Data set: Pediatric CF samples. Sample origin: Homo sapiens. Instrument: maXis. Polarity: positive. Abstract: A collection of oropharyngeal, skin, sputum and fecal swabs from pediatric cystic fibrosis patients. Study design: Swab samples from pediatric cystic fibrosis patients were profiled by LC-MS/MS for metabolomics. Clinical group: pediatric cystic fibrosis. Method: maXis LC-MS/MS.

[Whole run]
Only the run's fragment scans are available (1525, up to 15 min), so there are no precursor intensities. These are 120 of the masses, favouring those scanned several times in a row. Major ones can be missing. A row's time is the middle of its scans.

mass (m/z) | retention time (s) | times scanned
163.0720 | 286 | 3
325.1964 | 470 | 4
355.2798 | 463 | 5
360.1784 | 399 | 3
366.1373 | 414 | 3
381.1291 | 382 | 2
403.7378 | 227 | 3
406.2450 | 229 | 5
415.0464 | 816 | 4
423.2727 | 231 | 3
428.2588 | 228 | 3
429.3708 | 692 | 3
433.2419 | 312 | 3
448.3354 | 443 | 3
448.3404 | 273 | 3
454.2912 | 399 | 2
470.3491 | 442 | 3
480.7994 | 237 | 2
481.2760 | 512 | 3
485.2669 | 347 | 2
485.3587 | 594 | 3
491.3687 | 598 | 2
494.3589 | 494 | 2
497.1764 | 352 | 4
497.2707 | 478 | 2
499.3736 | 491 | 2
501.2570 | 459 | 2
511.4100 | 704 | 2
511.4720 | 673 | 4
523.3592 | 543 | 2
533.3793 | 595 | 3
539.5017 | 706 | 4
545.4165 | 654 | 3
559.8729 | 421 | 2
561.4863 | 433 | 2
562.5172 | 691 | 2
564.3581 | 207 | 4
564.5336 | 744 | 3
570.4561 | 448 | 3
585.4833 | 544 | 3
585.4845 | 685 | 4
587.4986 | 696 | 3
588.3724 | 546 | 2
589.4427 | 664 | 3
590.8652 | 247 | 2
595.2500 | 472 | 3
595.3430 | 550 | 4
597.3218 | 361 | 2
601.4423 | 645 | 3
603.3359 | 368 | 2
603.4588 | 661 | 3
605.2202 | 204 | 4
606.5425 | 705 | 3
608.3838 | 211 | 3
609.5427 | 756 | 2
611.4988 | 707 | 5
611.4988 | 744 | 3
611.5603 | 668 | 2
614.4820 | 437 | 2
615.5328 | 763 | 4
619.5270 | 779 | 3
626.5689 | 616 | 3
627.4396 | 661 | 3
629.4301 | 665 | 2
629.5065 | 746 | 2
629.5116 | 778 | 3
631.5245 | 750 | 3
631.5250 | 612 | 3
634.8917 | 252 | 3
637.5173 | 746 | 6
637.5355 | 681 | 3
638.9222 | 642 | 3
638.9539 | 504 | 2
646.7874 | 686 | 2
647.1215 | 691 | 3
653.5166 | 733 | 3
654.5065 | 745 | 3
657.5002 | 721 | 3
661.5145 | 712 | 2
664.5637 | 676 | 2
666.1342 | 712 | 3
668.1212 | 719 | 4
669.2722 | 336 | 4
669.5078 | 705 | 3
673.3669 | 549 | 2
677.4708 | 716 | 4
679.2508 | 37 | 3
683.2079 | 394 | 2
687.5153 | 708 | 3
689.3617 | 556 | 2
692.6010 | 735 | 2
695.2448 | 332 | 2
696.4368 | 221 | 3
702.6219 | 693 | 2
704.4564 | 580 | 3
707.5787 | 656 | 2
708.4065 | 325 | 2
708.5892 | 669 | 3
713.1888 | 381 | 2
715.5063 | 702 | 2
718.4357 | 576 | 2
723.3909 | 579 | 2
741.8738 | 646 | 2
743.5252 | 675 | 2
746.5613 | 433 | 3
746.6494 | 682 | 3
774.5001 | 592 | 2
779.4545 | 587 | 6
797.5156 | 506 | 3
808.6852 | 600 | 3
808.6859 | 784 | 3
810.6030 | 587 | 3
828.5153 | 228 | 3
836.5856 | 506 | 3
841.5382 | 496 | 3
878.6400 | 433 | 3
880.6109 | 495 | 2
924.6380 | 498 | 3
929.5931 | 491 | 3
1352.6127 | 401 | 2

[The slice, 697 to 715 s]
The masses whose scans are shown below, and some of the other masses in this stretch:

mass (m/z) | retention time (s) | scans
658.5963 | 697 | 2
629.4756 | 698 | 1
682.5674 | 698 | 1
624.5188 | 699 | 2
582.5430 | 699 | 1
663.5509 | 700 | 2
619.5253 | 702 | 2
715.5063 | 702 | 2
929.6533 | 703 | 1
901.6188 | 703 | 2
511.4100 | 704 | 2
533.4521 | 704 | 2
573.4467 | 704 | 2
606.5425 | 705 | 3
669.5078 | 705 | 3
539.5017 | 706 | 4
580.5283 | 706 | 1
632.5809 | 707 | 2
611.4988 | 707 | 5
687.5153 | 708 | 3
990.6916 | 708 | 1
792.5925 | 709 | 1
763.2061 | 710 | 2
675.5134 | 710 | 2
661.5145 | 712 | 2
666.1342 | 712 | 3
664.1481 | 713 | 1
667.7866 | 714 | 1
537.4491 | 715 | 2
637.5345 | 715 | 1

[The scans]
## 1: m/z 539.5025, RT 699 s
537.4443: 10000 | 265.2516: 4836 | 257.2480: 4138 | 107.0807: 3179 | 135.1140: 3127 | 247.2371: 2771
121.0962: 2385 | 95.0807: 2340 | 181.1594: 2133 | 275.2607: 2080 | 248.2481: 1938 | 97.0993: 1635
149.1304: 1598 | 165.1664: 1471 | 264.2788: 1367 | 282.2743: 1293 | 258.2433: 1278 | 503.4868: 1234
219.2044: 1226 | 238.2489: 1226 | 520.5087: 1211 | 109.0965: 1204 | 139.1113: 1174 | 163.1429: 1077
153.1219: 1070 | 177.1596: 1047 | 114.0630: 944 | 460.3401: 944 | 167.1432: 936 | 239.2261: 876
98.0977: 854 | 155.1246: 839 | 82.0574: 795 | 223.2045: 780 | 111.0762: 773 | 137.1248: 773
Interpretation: Composition C34H67O4+; not identified further. Some main peaks are unassigned, so the spectrum may be mixed.

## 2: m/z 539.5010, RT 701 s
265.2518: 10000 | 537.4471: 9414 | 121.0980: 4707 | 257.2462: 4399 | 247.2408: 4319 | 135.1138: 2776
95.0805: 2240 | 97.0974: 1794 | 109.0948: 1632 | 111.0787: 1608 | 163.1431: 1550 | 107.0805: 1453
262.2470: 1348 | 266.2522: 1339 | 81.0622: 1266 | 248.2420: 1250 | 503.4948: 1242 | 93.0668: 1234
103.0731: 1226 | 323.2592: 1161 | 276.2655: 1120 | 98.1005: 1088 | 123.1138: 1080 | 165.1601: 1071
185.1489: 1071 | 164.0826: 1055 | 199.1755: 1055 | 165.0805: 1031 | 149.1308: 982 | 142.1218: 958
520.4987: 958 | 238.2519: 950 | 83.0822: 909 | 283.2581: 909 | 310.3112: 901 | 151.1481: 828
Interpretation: Assigned ions: 265.2518 C18H33O+, 257.2462 C16H33O2+, 247.2408 C18H31+, 151.1481 C11H19+. Composition C34H67O4+; not identified further. Some main peaks are unassigned, so the spectrum may be mixed.

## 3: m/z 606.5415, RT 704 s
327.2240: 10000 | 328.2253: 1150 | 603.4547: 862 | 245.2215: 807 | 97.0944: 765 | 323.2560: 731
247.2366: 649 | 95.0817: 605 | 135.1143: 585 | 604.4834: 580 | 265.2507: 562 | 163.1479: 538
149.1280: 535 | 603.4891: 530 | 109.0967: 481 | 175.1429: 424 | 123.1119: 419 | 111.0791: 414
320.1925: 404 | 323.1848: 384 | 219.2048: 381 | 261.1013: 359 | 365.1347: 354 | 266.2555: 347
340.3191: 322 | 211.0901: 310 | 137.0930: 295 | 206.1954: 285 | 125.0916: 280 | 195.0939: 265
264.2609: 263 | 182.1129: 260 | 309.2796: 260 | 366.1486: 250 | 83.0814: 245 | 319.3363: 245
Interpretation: Tentative composition C38H72NO4+. This scan alone may not settle the call. Some main peaks are unassigned, so the spectrum may be mixed.

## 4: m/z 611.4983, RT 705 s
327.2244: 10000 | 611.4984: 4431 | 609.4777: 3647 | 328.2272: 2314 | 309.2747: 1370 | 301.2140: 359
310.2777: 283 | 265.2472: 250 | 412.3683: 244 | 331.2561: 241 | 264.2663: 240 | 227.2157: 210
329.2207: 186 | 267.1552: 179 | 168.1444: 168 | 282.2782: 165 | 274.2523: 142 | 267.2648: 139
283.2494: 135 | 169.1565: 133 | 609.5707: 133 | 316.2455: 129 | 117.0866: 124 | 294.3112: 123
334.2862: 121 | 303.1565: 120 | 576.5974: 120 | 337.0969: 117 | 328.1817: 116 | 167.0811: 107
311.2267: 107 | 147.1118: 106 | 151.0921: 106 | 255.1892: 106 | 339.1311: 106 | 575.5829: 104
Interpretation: Composition C38H68NaO4+; not identified further. Another ion of the same compound would help confirm this. Some main peaks are unassigned, so the spectrum may be mixed.

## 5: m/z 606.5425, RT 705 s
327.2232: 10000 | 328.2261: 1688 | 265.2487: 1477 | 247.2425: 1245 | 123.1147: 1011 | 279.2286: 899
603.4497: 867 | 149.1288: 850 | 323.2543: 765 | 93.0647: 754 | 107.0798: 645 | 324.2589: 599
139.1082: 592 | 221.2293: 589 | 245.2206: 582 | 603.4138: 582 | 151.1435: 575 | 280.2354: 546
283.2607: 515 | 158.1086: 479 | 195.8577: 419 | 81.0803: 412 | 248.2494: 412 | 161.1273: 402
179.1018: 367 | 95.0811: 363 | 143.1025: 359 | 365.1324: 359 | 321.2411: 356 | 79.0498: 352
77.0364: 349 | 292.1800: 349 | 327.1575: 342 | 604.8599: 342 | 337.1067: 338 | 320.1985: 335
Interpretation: Tentative composition C38H72NO4+. Some main peaks are unassigned, so the spectrum may be mixed.

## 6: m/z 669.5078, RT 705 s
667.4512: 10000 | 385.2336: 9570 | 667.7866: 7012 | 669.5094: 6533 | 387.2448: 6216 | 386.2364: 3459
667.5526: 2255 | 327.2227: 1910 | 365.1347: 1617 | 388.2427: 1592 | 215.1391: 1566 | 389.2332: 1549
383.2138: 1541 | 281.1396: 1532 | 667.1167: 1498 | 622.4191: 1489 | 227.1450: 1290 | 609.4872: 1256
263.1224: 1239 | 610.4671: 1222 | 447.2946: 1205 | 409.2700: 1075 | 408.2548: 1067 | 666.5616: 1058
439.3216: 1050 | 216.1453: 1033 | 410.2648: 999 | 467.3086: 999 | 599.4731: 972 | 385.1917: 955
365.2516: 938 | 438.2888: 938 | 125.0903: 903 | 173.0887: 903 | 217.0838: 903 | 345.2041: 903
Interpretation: Mass differences fit C2H4O2 to 609.4872. Tentative composition C42H69O6+. This scan alone may not settle the call. Some main peaks are unassigned, so the spectrum may be mixed.

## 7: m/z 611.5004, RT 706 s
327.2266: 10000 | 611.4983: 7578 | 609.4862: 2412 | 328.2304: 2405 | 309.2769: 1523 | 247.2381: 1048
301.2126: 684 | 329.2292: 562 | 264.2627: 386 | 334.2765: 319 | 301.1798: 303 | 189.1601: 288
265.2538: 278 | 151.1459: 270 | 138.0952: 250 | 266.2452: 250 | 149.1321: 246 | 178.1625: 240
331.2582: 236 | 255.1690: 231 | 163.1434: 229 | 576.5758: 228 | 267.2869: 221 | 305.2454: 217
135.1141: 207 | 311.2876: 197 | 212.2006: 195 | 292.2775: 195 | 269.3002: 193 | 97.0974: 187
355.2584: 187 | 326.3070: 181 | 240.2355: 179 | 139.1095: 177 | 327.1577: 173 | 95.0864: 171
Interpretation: Ion C38H68NaO4+, likely [M+Na]+ of C38H68O4; structure open.

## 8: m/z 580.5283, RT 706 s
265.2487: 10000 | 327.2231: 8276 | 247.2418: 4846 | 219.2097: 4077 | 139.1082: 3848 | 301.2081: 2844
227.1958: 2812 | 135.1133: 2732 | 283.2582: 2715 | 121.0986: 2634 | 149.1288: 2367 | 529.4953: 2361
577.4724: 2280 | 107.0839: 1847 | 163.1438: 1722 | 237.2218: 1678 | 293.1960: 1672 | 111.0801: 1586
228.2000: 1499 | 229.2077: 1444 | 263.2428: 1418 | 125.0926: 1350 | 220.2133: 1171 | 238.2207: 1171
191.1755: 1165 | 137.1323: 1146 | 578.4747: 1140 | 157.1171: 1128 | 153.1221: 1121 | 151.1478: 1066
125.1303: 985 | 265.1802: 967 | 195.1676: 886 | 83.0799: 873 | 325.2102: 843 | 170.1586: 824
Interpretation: Fragment formulas: 247.2418 C18H31+, 237.2218 C16H29O+, 219.2097 C16H27+. Ion C36H70NO4+, likely [M+NH4]+ of C36H66O4; structure open. Some main peaks are unassigned, so the spectrum may be mixed.

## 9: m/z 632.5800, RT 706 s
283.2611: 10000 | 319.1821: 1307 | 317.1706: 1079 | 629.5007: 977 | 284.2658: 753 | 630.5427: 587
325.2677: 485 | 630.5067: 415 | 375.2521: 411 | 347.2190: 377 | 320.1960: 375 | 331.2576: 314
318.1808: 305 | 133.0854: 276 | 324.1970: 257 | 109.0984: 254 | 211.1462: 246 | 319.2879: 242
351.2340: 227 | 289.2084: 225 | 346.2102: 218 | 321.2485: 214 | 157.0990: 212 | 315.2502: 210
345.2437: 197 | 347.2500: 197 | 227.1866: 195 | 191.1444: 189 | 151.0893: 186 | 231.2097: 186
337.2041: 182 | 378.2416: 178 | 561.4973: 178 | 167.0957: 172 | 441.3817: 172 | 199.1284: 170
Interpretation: Tentatively CCCCCCCCCCCCCCCC(=O)OCCOCCOCCOCCOCCCCCCCCCCCCC or a related isomer (C37H74O6, [M+NH4]+). This scan alone may not settle the call. (p = 0.51).
Chance of each structure for C37H74O6 [M+NH4]+: CCCCCCCCCCCCCCCC(=O)OCCOCCOCCOCCOCCCCCCCCCCCCC: 0.36; none of these: 0.64

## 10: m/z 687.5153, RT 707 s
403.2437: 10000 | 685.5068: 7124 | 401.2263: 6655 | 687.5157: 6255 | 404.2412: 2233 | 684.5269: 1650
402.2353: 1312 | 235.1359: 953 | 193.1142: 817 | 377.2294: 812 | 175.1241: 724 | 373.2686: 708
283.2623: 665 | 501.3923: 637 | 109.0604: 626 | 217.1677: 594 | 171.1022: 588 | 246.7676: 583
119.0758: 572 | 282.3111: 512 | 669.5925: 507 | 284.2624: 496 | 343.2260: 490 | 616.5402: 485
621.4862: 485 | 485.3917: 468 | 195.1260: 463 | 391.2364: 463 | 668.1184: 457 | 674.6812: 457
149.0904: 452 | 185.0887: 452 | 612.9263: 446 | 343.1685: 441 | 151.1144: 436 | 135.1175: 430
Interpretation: Tentative composition C40H72NaO7+. Another ion of the same compound would help confirm this.

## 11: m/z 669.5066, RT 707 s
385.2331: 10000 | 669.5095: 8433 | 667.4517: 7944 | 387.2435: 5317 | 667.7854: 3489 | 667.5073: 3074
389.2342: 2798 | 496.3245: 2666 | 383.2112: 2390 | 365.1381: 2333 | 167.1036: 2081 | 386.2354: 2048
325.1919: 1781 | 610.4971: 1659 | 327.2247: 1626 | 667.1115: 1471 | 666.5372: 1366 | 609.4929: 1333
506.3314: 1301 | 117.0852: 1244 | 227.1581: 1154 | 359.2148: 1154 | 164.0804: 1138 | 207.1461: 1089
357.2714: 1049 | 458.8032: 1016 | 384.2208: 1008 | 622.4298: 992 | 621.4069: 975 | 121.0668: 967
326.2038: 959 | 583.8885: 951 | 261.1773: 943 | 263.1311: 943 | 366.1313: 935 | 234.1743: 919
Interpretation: Tentative composition C42H69O6+. This scan alone may not settle the call. Some main peaks are unassigned, so the spectrum may be mixed.

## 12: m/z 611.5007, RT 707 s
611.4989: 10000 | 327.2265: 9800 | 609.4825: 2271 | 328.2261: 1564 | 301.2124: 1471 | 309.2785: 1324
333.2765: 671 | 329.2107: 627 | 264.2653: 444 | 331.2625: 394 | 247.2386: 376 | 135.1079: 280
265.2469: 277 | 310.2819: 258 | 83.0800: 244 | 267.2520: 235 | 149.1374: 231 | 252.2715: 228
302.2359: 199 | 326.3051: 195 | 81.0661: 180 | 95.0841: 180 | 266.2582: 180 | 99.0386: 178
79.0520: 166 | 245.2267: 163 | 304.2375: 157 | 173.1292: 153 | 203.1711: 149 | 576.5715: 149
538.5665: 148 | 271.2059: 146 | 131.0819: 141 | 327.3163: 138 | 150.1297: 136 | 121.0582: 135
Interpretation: Ion C38H68NaO4+, likely [M+Na]+ of C38H68O4; structure open.

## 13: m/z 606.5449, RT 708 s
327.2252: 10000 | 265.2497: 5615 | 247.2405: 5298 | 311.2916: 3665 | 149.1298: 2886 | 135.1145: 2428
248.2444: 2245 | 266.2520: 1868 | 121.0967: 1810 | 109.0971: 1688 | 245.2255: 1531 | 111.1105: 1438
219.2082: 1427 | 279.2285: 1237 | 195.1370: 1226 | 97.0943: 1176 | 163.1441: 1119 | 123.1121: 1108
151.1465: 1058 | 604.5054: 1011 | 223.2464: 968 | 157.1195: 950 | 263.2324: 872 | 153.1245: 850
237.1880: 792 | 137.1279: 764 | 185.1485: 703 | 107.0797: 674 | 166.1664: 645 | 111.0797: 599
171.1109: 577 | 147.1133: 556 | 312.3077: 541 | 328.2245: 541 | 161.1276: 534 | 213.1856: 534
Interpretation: Elutes with scan 7, and together they fit one molecule, C38H68O4, as [M+Na]+ there and [M+NH4]+ here. So this ion is probably C38H72NO4+.

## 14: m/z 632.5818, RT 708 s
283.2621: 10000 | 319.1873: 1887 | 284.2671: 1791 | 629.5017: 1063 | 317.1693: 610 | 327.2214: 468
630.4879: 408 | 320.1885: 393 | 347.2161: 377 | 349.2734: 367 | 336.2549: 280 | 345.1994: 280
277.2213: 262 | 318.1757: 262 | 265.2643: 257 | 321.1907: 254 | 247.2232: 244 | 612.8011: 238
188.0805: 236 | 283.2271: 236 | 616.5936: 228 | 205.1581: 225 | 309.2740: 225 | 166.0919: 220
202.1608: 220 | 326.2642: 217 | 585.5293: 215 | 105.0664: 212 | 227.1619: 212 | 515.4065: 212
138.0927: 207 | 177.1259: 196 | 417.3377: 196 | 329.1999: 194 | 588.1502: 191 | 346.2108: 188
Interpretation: Tentatively CCCCCCCCCCCCCCCC(=O)OCCOCCOCCOCCOCCCCCCCCCCCCC or a related isomer (C37H74O6, [M+NH4]+). (p = 0.51). Likely class: Fatty Acyls.
Chance of each structure for C37H74O6 [M+NH4]+: CCCCCCCCCCCCCCCC(=O)OCCOCCOCCOCCOCCCCCCCCCCCCC: 0.39; none of these: 0.61

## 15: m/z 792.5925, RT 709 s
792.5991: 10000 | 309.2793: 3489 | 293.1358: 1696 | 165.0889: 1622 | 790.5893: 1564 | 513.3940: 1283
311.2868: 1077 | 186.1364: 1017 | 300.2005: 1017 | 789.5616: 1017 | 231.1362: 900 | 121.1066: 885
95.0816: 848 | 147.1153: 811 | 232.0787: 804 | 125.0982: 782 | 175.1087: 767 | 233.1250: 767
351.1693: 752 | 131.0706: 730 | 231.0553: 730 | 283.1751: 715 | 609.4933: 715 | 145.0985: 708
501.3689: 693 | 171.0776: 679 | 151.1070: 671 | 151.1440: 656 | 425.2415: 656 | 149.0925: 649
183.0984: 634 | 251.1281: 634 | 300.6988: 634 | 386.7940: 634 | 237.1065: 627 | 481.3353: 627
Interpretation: Low-mass fragments fit 151.1070 C5H15N2O3+, 131.0706 C6H11O3+.

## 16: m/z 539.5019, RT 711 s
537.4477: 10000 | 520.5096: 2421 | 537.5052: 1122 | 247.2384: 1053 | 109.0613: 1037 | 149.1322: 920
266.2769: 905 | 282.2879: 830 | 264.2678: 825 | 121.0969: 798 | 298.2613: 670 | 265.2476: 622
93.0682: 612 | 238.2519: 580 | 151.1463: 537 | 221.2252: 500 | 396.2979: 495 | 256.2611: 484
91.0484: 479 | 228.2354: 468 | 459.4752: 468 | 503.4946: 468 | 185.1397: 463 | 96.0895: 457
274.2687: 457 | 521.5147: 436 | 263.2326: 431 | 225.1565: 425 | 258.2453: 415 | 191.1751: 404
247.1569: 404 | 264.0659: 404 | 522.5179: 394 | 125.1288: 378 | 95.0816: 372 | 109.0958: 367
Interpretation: Tentative composition C34H67O4+. Some main peaks are unassigned, so the spectrum may be mixed.

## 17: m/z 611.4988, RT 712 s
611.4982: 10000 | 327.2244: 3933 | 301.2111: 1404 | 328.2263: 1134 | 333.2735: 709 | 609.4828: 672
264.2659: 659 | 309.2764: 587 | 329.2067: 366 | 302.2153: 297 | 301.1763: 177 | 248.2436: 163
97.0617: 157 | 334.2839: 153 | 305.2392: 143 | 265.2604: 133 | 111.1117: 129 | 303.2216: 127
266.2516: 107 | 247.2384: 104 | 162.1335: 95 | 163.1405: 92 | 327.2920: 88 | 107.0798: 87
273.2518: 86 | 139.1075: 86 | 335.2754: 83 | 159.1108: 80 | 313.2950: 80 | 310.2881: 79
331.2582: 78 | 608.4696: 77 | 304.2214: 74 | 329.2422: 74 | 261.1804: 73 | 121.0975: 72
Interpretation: Assigned product ions: 329.2067 C19H30NaO3+, 301.1763 C17H26NaO3+. Ion C38H68NaO4+, likely [M+Na]+ of C38H68O4; structure open.

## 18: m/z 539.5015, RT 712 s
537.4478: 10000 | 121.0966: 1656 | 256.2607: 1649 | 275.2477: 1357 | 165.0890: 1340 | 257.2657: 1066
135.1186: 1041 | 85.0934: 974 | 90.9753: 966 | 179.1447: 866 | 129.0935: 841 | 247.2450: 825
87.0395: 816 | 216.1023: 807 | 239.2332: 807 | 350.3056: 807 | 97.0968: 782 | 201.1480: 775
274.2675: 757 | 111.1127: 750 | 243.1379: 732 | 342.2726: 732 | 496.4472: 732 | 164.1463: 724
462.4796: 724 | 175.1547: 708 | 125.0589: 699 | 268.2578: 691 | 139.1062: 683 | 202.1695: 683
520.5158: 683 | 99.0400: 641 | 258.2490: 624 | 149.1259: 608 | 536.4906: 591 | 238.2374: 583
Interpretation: Composition C34H67O4+; not identified further. This scan alone may not settle the call. Some main peaks are unassigned, so the spectrum may be mixed.

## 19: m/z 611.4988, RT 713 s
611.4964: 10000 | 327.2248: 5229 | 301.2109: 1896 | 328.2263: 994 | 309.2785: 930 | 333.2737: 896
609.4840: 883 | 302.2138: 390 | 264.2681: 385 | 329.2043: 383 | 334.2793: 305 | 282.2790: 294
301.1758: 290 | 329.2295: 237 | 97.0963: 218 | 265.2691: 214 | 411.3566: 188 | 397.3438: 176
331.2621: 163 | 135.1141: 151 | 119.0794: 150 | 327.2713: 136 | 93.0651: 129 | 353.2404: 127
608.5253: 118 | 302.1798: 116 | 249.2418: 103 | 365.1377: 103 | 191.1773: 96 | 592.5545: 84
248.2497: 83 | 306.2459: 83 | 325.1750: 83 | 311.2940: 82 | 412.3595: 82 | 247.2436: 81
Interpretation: Ion C38H68NaO4+, likely [M+Na]+ of C38H68O4; structure open.

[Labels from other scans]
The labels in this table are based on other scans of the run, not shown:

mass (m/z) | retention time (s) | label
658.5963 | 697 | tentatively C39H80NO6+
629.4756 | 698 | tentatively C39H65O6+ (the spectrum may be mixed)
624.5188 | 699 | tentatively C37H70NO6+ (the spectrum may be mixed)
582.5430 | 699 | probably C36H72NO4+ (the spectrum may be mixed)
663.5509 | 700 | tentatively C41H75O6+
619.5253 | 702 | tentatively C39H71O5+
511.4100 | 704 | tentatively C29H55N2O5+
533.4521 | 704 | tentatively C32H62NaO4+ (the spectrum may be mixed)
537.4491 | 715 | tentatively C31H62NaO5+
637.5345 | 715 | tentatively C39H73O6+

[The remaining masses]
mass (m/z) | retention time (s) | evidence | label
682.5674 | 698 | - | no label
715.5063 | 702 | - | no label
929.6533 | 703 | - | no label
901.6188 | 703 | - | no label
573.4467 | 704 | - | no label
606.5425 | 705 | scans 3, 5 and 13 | probably C38H68O4 [M+NH4]+ (the spectrum may be mixed)
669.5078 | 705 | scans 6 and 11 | tentatively C42H69O6+ (the spectrum may be mixed)
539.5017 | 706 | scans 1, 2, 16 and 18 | probably C34H67O4+ (the spectrum may be mixed)
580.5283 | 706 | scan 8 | probably C36H66O4 [M+NH4]+ (the spectrum may be mixed)
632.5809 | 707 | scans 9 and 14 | tentatively CCCCCCCCCCCCCCCC(=O)OCCOCCOCCOCCOCCCCCCCCCCCCC or an isomer, C37H74O6 [M+NH4]+, usually a lab contaminant
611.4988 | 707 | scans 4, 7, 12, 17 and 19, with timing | probably [M+Na]+ of the molecule that gives 606.5425 (C38H68O4)
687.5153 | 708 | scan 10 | tentatively C40H72NaO7+
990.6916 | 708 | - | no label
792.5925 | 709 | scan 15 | no label
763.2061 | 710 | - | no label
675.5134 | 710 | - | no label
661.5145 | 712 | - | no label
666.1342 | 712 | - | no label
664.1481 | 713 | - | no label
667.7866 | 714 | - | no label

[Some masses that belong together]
- At 705 s, 2 masses probably come from one molecule, C38H68O4: 606.5425 [M+NH4]+ and 611.4988 [M+Na]+.